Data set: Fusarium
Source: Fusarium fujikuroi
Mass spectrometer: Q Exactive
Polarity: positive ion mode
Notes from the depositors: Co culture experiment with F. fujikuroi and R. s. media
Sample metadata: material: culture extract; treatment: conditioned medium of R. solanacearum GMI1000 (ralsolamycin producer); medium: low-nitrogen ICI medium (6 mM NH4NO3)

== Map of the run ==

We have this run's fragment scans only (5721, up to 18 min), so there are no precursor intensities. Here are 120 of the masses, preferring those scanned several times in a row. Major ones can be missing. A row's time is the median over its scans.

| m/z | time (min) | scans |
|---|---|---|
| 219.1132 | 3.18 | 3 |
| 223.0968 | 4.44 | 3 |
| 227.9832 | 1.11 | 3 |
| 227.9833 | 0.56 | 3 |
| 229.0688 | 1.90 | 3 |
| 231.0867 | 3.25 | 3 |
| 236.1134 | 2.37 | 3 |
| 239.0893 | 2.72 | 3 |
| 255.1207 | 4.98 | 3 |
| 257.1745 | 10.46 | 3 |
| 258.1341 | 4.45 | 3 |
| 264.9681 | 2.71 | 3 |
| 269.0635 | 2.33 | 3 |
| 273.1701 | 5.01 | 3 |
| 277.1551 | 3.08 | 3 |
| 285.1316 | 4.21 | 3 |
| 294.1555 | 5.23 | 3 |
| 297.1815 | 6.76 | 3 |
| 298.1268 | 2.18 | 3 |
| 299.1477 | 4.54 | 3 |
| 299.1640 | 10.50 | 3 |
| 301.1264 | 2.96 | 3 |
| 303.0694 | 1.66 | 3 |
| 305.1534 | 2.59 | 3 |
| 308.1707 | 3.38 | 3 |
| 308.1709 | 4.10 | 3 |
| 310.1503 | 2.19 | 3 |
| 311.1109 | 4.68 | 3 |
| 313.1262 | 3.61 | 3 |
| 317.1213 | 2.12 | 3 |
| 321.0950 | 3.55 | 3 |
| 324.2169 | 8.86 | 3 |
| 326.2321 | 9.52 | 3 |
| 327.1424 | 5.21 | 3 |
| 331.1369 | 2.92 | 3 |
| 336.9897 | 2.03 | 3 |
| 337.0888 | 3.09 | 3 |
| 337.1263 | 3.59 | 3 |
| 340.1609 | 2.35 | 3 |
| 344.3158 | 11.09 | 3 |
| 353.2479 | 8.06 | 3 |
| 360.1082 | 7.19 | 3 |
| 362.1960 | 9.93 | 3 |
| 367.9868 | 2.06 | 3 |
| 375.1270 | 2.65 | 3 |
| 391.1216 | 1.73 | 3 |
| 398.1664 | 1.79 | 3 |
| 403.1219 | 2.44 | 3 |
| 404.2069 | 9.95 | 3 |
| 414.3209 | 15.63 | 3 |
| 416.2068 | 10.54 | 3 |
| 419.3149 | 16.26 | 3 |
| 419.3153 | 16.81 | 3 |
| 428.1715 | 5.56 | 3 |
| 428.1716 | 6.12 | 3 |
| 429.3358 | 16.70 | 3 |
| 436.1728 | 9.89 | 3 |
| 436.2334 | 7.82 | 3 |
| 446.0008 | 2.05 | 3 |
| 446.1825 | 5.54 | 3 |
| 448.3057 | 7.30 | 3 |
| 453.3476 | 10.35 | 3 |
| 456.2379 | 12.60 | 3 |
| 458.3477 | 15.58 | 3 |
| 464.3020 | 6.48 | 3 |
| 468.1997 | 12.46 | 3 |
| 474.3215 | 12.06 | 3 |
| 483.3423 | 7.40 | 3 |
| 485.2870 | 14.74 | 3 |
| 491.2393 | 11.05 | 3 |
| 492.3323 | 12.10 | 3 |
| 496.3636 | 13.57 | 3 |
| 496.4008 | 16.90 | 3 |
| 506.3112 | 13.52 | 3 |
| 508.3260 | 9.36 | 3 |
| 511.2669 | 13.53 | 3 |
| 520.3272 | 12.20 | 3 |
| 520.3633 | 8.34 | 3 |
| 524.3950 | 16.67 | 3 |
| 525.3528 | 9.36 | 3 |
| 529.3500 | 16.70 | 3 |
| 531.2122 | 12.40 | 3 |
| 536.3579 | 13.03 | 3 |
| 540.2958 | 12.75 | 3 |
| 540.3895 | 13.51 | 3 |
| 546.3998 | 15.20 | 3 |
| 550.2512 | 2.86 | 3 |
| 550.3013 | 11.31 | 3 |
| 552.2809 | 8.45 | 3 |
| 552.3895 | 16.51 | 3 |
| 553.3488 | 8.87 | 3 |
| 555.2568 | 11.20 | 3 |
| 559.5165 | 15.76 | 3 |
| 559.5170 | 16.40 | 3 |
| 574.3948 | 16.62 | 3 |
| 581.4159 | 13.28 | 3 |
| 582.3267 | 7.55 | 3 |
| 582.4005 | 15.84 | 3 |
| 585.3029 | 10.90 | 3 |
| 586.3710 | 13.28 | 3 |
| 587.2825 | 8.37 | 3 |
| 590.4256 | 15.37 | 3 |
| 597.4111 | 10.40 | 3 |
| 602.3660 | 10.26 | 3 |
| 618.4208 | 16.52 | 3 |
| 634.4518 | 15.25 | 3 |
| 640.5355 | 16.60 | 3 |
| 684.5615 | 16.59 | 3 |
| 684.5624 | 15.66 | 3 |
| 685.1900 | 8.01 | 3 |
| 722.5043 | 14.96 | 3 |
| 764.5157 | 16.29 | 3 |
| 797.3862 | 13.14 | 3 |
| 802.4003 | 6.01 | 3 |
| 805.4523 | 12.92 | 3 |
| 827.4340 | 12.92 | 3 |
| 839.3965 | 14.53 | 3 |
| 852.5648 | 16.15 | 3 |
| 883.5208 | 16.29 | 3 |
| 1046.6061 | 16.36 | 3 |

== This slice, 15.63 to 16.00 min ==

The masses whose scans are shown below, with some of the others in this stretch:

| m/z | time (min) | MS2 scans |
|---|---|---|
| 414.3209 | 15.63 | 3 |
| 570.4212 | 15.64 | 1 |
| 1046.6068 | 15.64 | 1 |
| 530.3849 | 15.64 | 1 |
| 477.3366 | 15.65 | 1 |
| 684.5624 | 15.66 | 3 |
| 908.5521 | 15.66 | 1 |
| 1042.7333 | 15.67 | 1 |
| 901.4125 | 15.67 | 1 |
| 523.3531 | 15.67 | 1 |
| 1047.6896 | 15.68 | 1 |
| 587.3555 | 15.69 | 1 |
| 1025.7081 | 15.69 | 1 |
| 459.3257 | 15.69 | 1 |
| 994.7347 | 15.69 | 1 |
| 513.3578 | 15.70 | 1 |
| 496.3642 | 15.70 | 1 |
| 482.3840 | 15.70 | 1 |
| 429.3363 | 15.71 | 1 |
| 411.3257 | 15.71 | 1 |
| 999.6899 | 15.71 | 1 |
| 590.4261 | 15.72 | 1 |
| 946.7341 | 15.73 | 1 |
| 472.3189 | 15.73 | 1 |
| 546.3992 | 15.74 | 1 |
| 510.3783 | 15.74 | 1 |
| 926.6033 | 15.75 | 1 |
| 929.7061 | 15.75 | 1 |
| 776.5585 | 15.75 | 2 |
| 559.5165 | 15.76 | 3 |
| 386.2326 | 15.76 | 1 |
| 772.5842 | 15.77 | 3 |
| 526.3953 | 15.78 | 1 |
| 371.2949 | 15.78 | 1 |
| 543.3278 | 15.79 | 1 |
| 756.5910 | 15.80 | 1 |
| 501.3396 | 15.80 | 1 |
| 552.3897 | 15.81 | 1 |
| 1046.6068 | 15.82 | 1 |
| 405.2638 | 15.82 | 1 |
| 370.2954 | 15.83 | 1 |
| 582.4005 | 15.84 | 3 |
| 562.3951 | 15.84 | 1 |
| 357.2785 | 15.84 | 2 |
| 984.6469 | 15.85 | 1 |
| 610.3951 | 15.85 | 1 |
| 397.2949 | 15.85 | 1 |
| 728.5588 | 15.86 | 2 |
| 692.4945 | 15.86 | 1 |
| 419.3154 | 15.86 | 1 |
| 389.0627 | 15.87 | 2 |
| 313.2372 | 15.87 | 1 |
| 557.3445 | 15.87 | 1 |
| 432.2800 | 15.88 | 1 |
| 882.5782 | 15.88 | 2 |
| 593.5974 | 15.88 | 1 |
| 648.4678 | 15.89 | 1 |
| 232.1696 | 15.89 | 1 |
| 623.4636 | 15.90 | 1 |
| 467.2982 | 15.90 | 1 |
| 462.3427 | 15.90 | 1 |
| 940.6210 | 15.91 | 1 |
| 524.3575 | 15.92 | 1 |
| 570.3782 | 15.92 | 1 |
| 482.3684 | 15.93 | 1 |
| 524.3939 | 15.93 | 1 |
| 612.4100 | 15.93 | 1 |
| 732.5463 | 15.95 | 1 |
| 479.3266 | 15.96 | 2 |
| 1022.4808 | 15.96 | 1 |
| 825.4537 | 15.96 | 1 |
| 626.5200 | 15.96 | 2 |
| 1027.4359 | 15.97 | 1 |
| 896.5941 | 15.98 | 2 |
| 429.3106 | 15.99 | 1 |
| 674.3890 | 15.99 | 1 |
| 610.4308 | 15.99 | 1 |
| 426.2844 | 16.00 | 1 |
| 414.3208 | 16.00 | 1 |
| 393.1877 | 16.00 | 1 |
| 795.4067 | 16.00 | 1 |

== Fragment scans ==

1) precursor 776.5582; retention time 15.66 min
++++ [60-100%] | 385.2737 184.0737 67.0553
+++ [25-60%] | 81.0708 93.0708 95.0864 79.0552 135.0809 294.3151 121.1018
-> Ion formula C45H79NO7P+; adduct and structure open.
Annotated peaks:
  67.0553 C5H7+
  79.0552 C6H7+
  81.0708 C6H9+
  93.0708 C7H9+
  95.0864 C7H11+
  121.1018 C9H13+
  135.0809 C9H11O+
  184.0737 C5H15NO4P+
  294.3151 C20H40N+

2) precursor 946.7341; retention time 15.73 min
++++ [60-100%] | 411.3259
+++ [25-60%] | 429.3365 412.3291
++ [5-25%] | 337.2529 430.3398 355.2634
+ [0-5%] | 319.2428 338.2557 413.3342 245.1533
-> [2M+NH4]+ of C28H48O5; a weak lead is CC(CCC(=O)OC(C)(C)C)C1CCC2C3C(O)CC4CC(O)CCC4(C)C3CC(O)C12C or something close to it. Likely class: Steroids and steroid derivatives. Another ion of the same compound would help confirm this.
Annotated peaks:
  319.2428 C24H31+
  337.2529 C24H33O+
  355.2634 C24H35O2+
  411.3259 C28H43O2+
  429.3365 C28H45O3+

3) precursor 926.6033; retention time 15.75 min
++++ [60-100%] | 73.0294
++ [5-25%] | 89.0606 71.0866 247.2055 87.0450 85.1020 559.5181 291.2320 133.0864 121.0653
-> Fragments with one fitting formula: 133.0864 C6H13O3+, 121.0653 C8H9O+, 89.0606 C4H9O2+, 87.0450 C4H7O2+, 85.1020 C6H13+. No confident formula. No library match.

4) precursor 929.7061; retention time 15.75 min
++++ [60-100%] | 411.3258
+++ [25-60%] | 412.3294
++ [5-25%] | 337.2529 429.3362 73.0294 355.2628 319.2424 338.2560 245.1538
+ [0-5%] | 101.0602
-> Comes out with scan 2, and the two masses fit one molecule, C28H48O5, as [2M+NH4]+ there and [2M+H]+ here. So this ion is probably C56H97O10+.
Candidates for C28H48O5 [2M+H]+, with the chance of each:
  0.10 CC(C)COC(=O)CCC(C)C1CCC2C3C(O)CC4CC(O)CCC4(C)C3CC(O)C12C
  0.04 CC(CCC(=O)OC(C)(C)C)C1CCC2C3C(O)CC4CC(O)CCC4(C)C3CC(O)C12C
  0.04 CCC(C)OC(=O)CCC(C)C1CCC2C3C(O)CC4CC(O)CCC4(C)C3CC(O)C12C
  0.82 none of these
Annotated peaks:
  73.0294 C3H5O2+
  101.0602 C5H9O2+
  245.1538 C16H21O2+
  319.2424 C24H31+
  337.2529 C24H33O+
  355.2628 C24H35O2+
  411.3258 C28H43O2+
  429.3362 C28H45O3+

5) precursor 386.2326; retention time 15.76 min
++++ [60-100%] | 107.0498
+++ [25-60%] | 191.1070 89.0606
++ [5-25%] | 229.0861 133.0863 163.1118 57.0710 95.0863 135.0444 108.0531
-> Ion C23H32NO4+, likely [M+NH4]+ of C23H28O4; structure open.
Candidates for C23H28O4 [M+NH4]+, with the chance of each:
  0.10 CC(C)(C)c1cc(C=O)cc(Cc2cc(C=O)cc(C(C)(C)C)c2O)c1O
  0.05 CC(C)(C)c1cc(Cc2cc(C=O)c(O)c(C(C)(C)C)c2)cc(C=O)c1O
  0.85 none of these
Annotated peaks:
  57.0710 C4H9+
  95.0863 C7H11+
  107.0498 C7H7O+
  135.0444 C8H7O2+
  163.1118 C11H15O+
  191.1070 C12H15O2+ (C11H17NO2 lost)
  229.0861 C14H13O3+ (C9H19NO lost)

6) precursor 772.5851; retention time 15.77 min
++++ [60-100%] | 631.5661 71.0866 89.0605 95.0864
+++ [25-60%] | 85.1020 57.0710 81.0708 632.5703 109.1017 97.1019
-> Ion formula C43H83NO8P+; adduct and structure open.
Annotated peaks:
  57.0710 C4H9+
  71.0866 C5H11+
  81.0708 C6H9+
  85.1020 C6H13+
  95.0864 C7H11+
  97.1019 C7H13+
  109.1017 C8H13+
  631.5661 C41H75O4+ (C2H8NO4P lost)

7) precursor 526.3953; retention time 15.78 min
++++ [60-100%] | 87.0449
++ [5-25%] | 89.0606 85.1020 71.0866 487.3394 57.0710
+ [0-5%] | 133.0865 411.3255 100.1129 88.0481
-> Ion C26H56NO9+, likely [M+NH4]+ of C26H52O9; structure open.
Candidates for C26H52O9 [M+NH4]+, with the chance of each:
  0.50 CCCCCCCCCCOCCOCCOCCOCCOCCOCCOCCOC(C)=O
  0.50 none of these
Annotated peaks:
  57.0710 C4H9+
  71.0866 C5H11+
  85.1020 C6H13+
  87.0449 C4H7O2+
  89.0606 C4H9O2+
  133.0865 C6H13O3+

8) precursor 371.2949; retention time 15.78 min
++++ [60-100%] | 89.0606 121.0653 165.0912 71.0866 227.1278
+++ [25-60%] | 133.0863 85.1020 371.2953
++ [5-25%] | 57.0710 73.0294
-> Fragments with one fitting formula: 133.0863 C6H13O3+, 121.0653 C8H9O+, 89.0606 C4H9O2+, 85.1020 C6H13+. No confident formula. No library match.

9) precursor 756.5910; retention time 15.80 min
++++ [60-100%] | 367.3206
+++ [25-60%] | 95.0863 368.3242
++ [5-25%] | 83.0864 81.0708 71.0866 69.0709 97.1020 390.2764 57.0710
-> Ion C43H83NO7P+, likely [M+H]+ of C43H82NO7P; structure open.
Annotated peaks:
  57.0710 C4H9+
  69.0709 C5H9+
  71.0866 C5H11+
  81.0708 C6H9+
  83.0864 C6H11+
  95.0863 C7H11+
  97.1020 C7H13+
  367.3206 C23H43O3+
  390.2764 C20H41NO4P+

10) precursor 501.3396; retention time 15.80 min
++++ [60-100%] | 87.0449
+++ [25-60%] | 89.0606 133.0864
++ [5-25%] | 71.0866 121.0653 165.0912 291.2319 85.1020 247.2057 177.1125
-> Fragments with one fitting formula: 133.0864 C6H13O3+, 121.0653 C8H9O+, 89.0606 C4H9O2+, 87.0449 C4H7O2+, 85.1020 C6H13+. Candidate ion formulas, none certain: C27H49O8+, score 0.22. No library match.

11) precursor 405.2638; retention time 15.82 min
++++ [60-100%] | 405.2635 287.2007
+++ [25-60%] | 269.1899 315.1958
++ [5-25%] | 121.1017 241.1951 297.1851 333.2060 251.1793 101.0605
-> Ion C24H37O5+, likely [M+H]+ of C24H36O5; structure open.
Annotated peaks:
  101.0605 C5H9O2+
  121.1017 C9H13+
  241.1951 C18H25+ (C6H12O5 lost)
  269.1899 C19H25O+ (C5H12O4 lost)
  287.2007 C19H27O2+ (C5H10O3 lost)
  315.1958 C20H27O3+ (C4H10O2 lost)
  333.2060 C20H29O4+ (C4H8O lost)
  405.2635 precursor

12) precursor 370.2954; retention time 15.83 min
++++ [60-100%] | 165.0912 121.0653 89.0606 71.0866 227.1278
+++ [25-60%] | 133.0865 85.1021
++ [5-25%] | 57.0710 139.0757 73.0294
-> Ion formula C21H40NO4+; adduct and structure open.
Annotated peaks:
  57.0710 C4H9+
  71.0866 C5H11+
  73.0294 C3H5O2+
  85.1021 C6H13+
  121.0653 C8H9O+
  139.0757 C8H11O2+
  165.0912 C10H13O2+
  227.1278 C12H19O4+ (C9H21N lost)

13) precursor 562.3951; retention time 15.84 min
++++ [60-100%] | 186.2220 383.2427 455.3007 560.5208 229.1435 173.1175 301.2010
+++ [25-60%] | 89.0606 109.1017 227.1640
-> Fragments with one fitting formula: 109.1017 C8H13+, 89.0606 C4H9O2+. No confident formula. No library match.

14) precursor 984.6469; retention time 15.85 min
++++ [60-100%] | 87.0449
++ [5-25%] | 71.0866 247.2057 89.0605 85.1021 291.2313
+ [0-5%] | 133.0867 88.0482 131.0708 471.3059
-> Fragments with one fitting formula: 89.0605 C4H9O2+, 87.0449 C4H7O2+, 85.1021 C6H13+. No confident formula. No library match.

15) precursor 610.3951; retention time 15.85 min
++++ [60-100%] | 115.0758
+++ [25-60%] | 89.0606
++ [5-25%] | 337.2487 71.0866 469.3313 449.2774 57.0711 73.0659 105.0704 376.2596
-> Fragments with one fitting formula: 115.0758 C6H11O2+, 105.0704 C8H9+, 89.0606 C4H9O2+. No confident formula. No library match.

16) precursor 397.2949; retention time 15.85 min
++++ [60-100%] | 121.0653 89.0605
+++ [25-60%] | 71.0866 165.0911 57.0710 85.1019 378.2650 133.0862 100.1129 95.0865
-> Ion C23H41O5+, likely [M+H]+ of C23H40O5; structure open.
Candidates for C23H40O5 [M+H]+, with the chance of each:
  0.47 nonoxynol 4, CCCCCCCCCc1ccc(OCCOCCOCCOCCO)cc1
  0.05 CCCCCCC(C)(C)c1ccc(OCCOCCOCCOCCO)cc1
  0.48 none of these
Annotated peaks:
  57.0710 C4H9+
  71.0866 C5H11+
  85.1019 C6H13+
  95.0865 C7H11+
  121.0653 C8H9O+
  165.0911 C10H13O2+

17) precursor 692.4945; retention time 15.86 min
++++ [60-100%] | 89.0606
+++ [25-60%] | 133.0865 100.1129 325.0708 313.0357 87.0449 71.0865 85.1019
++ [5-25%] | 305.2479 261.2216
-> Best ion formula, uncertain: C36H70NO11+.
Annotated peaks:
  71.0865 C5H11+
  85.1019 C6H13+
  87.0449 C4H7O2+
  89.0606 C4H9O2+
  133.0865 C6H13O3+
  261.2216 C18H29O+
  305.2479 C20H33O2+

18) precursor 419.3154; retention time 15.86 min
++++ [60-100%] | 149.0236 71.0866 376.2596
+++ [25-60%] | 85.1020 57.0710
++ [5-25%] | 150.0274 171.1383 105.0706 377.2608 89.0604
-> Best ion formula, uncertain: C26H43O4+. Another ion of the same compound would help confirm this.
Annotated peaks:
  57.0710 C4H9+
  71.0866 C5H11+
  85.1020 C6H13+
  105.0706 C8H9+
  149.0236 C8H5O3+
  171.1383 C10H19O2+

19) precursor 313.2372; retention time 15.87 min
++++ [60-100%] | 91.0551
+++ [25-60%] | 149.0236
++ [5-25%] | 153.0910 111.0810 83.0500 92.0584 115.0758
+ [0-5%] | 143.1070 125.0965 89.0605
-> Ion C18H33O4+, likely [M+H]+ of C18H32O4; structure open.
Annotated peaks:
  83.0500 C5H7O+
  91.0551 C7H7+
  111.0810 C7H11O+
  115.0758 C6H11O2+ (C12H22O2 lost)
  125.0965 C8H13O+ (C10H20O3 lost)
  143.1070 C8H15O2+ (C10H18O2 lost)
  153.0910 C9H13O2+ (C9H20O2 lost)

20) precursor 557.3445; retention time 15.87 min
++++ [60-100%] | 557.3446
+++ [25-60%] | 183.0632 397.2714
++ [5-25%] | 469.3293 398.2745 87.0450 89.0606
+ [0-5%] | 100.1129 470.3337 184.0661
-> Best ion formula, uncertain: C31H50NaO7+.
Candidates for C31H50O7 [M+Na]+, with the chance of each:
  0.07 CC(CCC(=O)O)C1CCC2C3CCC4CC(OC(=O)CCCCCC(=O)O)CCC4(C)C3CC(O)C12C (in silico)
  0.04 CC(CCC(=O)O)C1CCC2C3C(O)CC4CC(OC(=O)CCCCCC(=O)O)CCC4(C)C3CCC12C (in silico)
  0.89 none of these
Annotated peaks:
  87.0450 C4H7O2+
  183.0632 C7H12NaO4+
  397.2714 C24H38NaO3+ (C7H12O4 lost)
  469.3293 C28H46NaO4+ (C3H4O3 lost)
  557.3446 precursor

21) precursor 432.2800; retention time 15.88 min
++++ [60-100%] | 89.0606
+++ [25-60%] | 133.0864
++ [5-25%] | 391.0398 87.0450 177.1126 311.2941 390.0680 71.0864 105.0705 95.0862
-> [M+NH4]+ of C18H38O10, probably Nonaethylene glycol, OCCOCCOCCOCCOCCOCCOCCOCCOCCO.
Candidates for C18H38O10 [M+NH4]+, with the chance of each:
  0.83 Nonaethylene glycol, OCCOCCOCCOCCOCCOCCOCCOCCOCCO
  0.17 none of these
Annotated peaks:
  71.0864 C5H11+
  87.0450 C4H7O2+
  89.0606 C4H9O2+
  95.0862 C7H11+
  105.0705 C8H9+
  133.0864 C6H13O3+
  177.1126 C8H17O4+

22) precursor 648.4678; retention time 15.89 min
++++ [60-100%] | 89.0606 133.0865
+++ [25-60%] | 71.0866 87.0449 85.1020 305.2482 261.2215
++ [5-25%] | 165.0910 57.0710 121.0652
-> Ion C34H66NO10+, likely [M+NH4]+ of C34H62O10; structure open.
Candidates for C34H62O10 [M+NH4]+, with the chance of each:
  0.15 CCCCCCCCCCc1ccc(OCCOCCOCCOCCOCCOCCOCCOCCOCCO)cc1 (in silico)
  0.03 CCCCCCCCCc1ccc(OCCOCCCOCCOCCOCCOCCOCCOCCOCCO)cc1 (in silico)
  0.82 none of these
Annotated peaks:
  57.0710 C4H9+
  71.0866 C5H11+
  85.1020 C6H13+
  87.0449 C4H7O2+
  121.0652 C8H9O+
  165.0910 C10H13O2+
  261.2215 C18H29O+
  305.2482 C20H33O2+

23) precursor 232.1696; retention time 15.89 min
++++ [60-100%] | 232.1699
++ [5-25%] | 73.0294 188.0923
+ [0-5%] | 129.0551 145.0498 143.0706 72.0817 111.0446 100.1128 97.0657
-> Fragments with one fitting formula: 100.1128 C6H14N+, 97.0657 C6H9O+, 72.0817 C4H10N+. No confident formula. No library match.

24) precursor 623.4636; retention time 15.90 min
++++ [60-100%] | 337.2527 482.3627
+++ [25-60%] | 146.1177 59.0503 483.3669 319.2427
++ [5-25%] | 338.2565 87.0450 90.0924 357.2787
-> Best ion formula, uncertain: C35H63N2O7+.
Annotated peaks:
  59.0503 C3H7O+
  87.0450 C4H7O2+
  90.0924 C4H12NO+
  146.1177 C7H16NO2+
  319.2427 C24H31+
  337.2527 C24H33O+
  357.2787 C24H37O2+
  482.3627 C28H50O6+•

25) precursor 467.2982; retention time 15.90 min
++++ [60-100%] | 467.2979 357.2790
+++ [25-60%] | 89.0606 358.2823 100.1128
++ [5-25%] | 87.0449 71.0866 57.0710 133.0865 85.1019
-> Ion C24H44NaO7+, likely [M+Na]+ of C24H44O7; structure open. Another ion of the same compound would help confirm this.
Annotated peaks:
  57.0710 C4H9+
  71.0866 C5H11+
  85.1019 C6H13+
  87.0449 C4H7O2+
  357.2790 C22H38NaO2+ (C2H6O5 lost)
  467.2979 precursor

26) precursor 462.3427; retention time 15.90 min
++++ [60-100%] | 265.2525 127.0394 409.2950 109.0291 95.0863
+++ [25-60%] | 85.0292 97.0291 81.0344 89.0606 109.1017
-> Elutes with scan 25, and the two masses fit one molecule, C24H44O7, as [M+Na]+ there and [M+NH4]+ here. So this ion is probably C24H48NO7+.
Annotated peaks:
  81.0344 C5H5O+
  85.0292 C4H5O2+
  95.0863 C7H11+
  97.0291 C5H5O2+
  109.0291 C6H5O2+
  109.1017 C8H13+
  127.0394 C6H7O3+
  265.2525 C18H33O+ (C6H15NO6 lost)
  409.2950 C24H41O5+ (2 H2O + NH3 lost)

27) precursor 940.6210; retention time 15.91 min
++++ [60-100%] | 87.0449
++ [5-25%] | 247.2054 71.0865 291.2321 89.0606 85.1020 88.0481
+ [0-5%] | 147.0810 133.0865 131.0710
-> Fragments with one fitting formula: 89.0606 C4H9O2+, 87.0449 C4H7O2+, 85.1020 C6H13+, 71.0865 C5H11+. No confident formula. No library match.

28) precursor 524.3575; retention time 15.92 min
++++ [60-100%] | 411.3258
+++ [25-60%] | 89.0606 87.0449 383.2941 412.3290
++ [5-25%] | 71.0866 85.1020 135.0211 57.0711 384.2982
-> Best ion formula, uncertain: C29H50NO7+.
Annotated peaks:
  71.0866 C5H11+
  85.1020 C6H13+
  87.0449 C4H7O2+
  383.2941 C26H39O2+
  411.3258 C28H43O2+

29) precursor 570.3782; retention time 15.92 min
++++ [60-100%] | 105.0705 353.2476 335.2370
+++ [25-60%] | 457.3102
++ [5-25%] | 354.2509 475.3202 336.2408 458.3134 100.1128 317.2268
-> Ion C34H52NO6+, likely [M+NH4]+ of C34H48O6; structure open. Likely class: Steroids and steroid derivatives.
Annotated peaks:
  105.0705 C8H9+
  317.2268 C24H29+
  335.2370 C24H31O+
  353.2476 C24H33O2+
  457.3102 C32H41O2+
  475.3202 C32H43O3+

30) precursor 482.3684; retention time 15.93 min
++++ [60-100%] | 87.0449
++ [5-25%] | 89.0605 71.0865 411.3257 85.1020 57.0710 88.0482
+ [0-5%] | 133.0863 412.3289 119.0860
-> [M+NH4]+ of C24H48O8; a weak lead is CCCCCCCCCCOCCOCCOCCOCCOCCOCCOC(C)=O or something close to it.
Candidates for C24H48O8 [M+NH4]+, with the chance of each:
  0.29 CCCCCCCCCCOCCOCCOCCOCCOCCOCCOC(C)=O
  0.71 none of these
Annotated peaks:
  57.0710 C4H9+
  71.0865 C5H11+
  85.1020 C6H13+
  87.0449 C4H7O2+
  89.0605 C4H9O2+
  133.0863 C6H13O3+

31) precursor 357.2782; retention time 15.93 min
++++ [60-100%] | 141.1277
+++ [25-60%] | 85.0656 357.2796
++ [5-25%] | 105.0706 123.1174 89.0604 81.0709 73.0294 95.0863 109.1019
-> Ion formula C24H37O2+; adduct and structure open.
Annotated peaks:
  73.0294 C3H5O2+
  81.0709 C6H9+
  85.0656 C5H9O+
  95.0863 C7H11+
  105.0706 C8H9+
  109.1019 C8H13+
  123.1174 C9H15+
  141.1277 C9H17O+
  357.2796 precursor

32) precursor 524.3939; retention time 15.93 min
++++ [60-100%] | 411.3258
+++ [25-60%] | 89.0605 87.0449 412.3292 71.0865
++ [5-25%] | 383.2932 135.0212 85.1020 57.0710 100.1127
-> Best ion formula, uncertain: C30H54NO6+. Likely class: Steroids and steroid derivatives.
Annotated peaks:
  71.0865 C5H11+
  85.1020 C6H13+
  87.0449 C4H7O2+
  411.3258 C28H43O2+

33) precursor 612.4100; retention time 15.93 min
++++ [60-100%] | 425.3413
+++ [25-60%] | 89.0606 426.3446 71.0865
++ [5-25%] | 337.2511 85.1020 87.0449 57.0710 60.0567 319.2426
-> Fragments with one fitting formula: 89.0606 C4H9O2+, 87.0449 C4H7O2+, 85.1020 C6H13+, 71.0865 C5H11+. No confident formula. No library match.

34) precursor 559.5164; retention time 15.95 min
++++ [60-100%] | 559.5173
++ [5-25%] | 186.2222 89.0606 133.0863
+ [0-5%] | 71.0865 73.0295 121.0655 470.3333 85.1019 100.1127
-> Fragments with one fitting formula: 133.0863 C6H13O3+, 121.0655 C8H9O+, 100.1127 C6H14N+, 89.0606 C4H9O2+, 85.1019 C6H13+, 71.0865 C5H11+. No confident formula. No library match.

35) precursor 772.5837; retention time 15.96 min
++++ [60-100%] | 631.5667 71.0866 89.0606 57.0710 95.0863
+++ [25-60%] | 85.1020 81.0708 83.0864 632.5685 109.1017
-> Ion formula C43H83NO8P+; adduct and structure open.
Annotated peaks:
  57.0710 C4H9+
  71.0866 C5H11+
  81.0708 C6H9+
  83.0864 C6H11+
  85.1020 C6H13+
  95.0863 C7H11+
  109.1017 C8H13+
  631.5667 C41H75O4+ (C2H8NO4P lost)

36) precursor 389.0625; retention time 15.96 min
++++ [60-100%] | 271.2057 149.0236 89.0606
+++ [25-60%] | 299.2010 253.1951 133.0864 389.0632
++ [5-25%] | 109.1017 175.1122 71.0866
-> Fragments with one fitting formula: 133.0864 C6H13O3+, 109.1017 C8H13+, 89.0606 C4H9O2+. No confident formula. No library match.

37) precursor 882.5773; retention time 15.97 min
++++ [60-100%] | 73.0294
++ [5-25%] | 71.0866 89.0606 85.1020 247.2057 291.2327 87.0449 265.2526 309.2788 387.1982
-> Fragments with one fitting formula: 89.0606 C4H9O2+, 87.0449 C4H7O2+, 85.1020 C6H13+, 73.0294 C3H5O2+. No confident formula. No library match.

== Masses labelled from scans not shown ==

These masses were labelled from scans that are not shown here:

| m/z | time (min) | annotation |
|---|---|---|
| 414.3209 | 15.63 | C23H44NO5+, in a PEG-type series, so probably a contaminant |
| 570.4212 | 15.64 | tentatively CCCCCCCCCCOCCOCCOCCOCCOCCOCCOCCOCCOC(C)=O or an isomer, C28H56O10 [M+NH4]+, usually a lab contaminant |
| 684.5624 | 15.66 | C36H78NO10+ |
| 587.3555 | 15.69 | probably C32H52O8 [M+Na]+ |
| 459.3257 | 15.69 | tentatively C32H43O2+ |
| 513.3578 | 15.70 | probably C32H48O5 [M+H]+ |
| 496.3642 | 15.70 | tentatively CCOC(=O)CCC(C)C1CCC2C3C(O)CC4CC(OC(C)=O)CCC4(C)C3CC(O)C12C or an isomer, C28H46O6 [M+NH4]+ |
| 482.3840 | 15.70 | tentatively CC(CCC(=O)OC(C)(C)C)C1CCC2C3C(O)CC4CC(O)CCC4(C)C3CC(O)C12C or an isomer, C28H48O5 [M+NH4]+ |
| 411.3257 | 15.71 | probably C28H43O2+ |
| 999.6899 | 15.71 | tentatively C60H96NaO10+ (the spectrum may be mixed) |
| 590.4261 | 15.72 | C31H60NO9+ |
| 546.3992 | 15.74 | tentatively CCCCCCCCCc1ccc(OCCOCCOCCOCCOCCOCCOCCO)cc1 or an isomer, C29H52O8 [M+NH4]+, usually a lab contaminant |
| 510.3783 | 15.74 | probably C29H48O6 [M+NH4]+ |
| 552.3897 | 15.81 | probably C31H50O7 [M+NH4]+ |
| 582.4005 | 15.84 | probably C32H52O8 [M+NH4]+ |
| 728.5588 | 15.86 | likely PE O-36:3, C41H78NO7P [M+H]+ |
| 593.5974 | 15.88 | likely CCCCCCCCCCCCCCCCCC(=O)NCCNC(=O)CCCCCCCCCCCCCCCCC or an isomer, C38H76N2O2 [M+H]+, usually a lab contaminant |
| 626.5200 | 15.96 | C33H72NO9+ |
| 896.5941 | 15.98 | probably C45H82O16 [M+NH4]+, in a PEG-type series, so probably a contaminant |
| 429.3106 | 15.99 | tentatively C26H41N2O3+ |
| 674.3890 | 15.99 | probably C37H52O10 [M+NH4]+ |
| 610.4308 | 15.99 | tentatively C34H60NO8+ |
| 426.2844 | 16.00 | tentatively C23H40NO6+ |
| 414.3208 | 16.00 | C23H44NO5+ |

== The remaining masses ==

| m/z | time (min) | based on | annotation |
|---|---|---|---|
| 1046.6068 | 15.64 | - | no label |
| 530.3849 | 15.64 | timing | probably [M+NH4]+ of the molecule that gives 513.3578 (C32H48O5) |
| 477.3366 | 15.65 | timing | probably [M+H-2H2O]+ of the molecule that gives 513.3578 (C32H48O5) |
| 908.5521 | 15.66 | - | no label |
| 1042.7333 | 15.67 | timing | probably [2M+NH4]+ of the molecule that gives 513.3578 (C32H48O5) |
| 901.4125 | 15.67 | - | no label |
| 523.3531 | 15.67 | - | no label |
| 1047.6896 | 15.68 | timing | probably [2M+Na]+ of the molecule that gives 513.3578 (C32H48O5) |
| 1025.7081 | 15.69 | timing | probably [2M+H]+ of the molecule that gives 513.3578 (C32H48O5) |
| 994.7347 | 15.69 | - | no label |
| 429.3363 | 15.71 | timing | probably [M+H-2H2O]+ of the molecule that gives 482.3840 (C28H48O5) |
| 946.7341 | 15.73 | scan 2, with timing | probably [2M+NH4]+ of the molecule that gives 482.3840 (C28H48O5) |
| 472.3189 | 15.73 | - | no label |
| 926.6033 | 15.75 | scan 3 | no label |
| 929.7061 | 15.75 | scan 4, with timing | probably [2M+H]+ of the molecule that gives 482.3840 (C28H48O5) |
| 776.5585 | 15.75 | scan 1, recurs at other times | C45H79NO7P+ (perhaps background, or a peak's tail) |
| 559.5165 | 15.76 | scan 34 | no label |
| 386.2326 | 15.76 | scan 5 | probably C23H28O4 [M+NH4]+ |
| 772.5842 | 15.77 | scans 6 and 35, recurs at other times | C43H83NO8P+ (perhaps background, or a peak's tail) |
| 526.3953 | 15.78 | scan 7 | probably C26H52O9 [M+NH4]+ |
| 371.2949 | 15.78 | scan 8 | no label |
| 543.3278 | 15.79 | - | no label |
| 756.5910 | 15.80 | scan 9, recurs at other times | probably C43H82NO7P [M+H]+ (perhaps background, or a peak's tail) |
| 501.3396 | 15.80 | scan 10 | no label |
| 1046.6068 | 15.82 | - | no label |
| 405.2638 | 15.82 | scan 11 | probably C24H36O5 [M+H]+ |
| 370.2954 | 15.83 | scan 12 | C21H40NO4+, in a PEG-type series, so probably a contaminant |
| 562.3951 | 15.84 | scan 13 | no label |
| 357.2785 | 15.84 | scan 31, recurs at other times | C24H37O2+ (perhaps background, or a peak's tail) |
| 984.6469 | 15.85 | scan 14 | no label |
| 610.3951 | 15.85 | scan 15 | no label |
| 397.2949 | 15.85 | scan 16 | probably C23H40O5 [M+H]+ |
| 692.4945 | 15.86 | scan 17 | tentatively C36H70NO11+ |
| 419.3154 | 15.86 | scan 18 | tentatively C26H43O4+ |
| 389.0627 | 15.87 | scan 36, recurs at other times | no label (perhaps background, or a peak's tail) |
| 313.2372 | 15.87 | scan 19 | probably C18H32O4 [M+H]+ |
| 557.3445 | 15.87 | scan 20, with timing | probably [M+Na]+ of the molecule that gives 552.3897 (C31H50O7) |
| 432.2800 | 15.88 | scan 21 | likely Nonaethylene glycol, C18H38O10 [M+NH4]+, usually a lab contaminant |
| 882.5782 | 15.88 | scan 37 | no label |
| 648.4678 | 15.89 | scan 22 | probably C34H62O10 [M+NH4]+ |
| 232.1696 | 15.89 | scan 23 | no label |
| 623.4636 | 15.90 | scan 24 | tentatively C35H63N2O7+ |
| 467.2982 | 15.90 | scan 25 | probably C24H44O7 [M+Na]+ |
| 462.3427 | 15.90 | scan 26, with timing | probably [M+NH4]+ of the molecule that gives 467.2982 (C24H44O7) |
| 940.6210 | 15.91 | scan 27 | no label |
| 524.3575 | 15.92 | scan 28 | tentatively C29H50NO7+ |
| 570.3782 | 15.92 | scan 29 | probably C34H48O6 [M+NH4]+ |
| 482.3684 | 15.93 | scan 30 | tentatively CCCCCCCCCCOCCOCCOCCOCCOCCOCCOC(C)=O or an isomer, C24H48O8 [M+NH4]+, usually a lab contaminant |
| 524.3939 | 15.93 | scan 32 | tentatively C30H54NO6+ |
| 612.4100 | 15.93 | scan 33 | no label |
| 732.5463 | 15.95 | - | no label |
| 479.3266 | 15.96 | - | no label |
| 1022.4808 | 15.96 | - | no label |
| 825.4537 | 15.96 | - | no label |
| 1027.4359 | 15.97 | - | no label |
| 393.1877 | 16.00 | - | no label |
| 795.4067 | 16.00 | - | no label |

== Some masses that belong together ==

- At 15.70 min, 6 masses probably come from one molecule, C32H48O5: 513.3578 [M+H]+, 530.3849 [M+NH4]+, 477.3366 [M+H-2H2O]+, 1025.7081 [2M+H]+, 1047.6896 [2M+Na]+ and 1042.7333 [2M+NH4]+.
- At 15.70 min, 4 masses probably come from one molecule, tentatively CC(CCC(=O)OC(C)(C)C)C1CCC2C3C(O)CC4CC(O)CCC4(C)C3CC(O)C12C or an isomer (C28H48O5): 482.3840 [M+NH4]+, 429.3363 [M+H-2H2O]+, 929.7061 [2M+H]+ and 946.7341 [2M+NH4]+.
- At 15.81 min, 2 masses probably come from one molecule, C31H50O7: 552.3897 [M+NH4]+ and 557.3445 [M+Na]+.
- At 15.90 min, 2 masses probably come from one molecule, C24H44O7: 467.2982 [M+Na]+ and 462.3427 [M+NH4]+.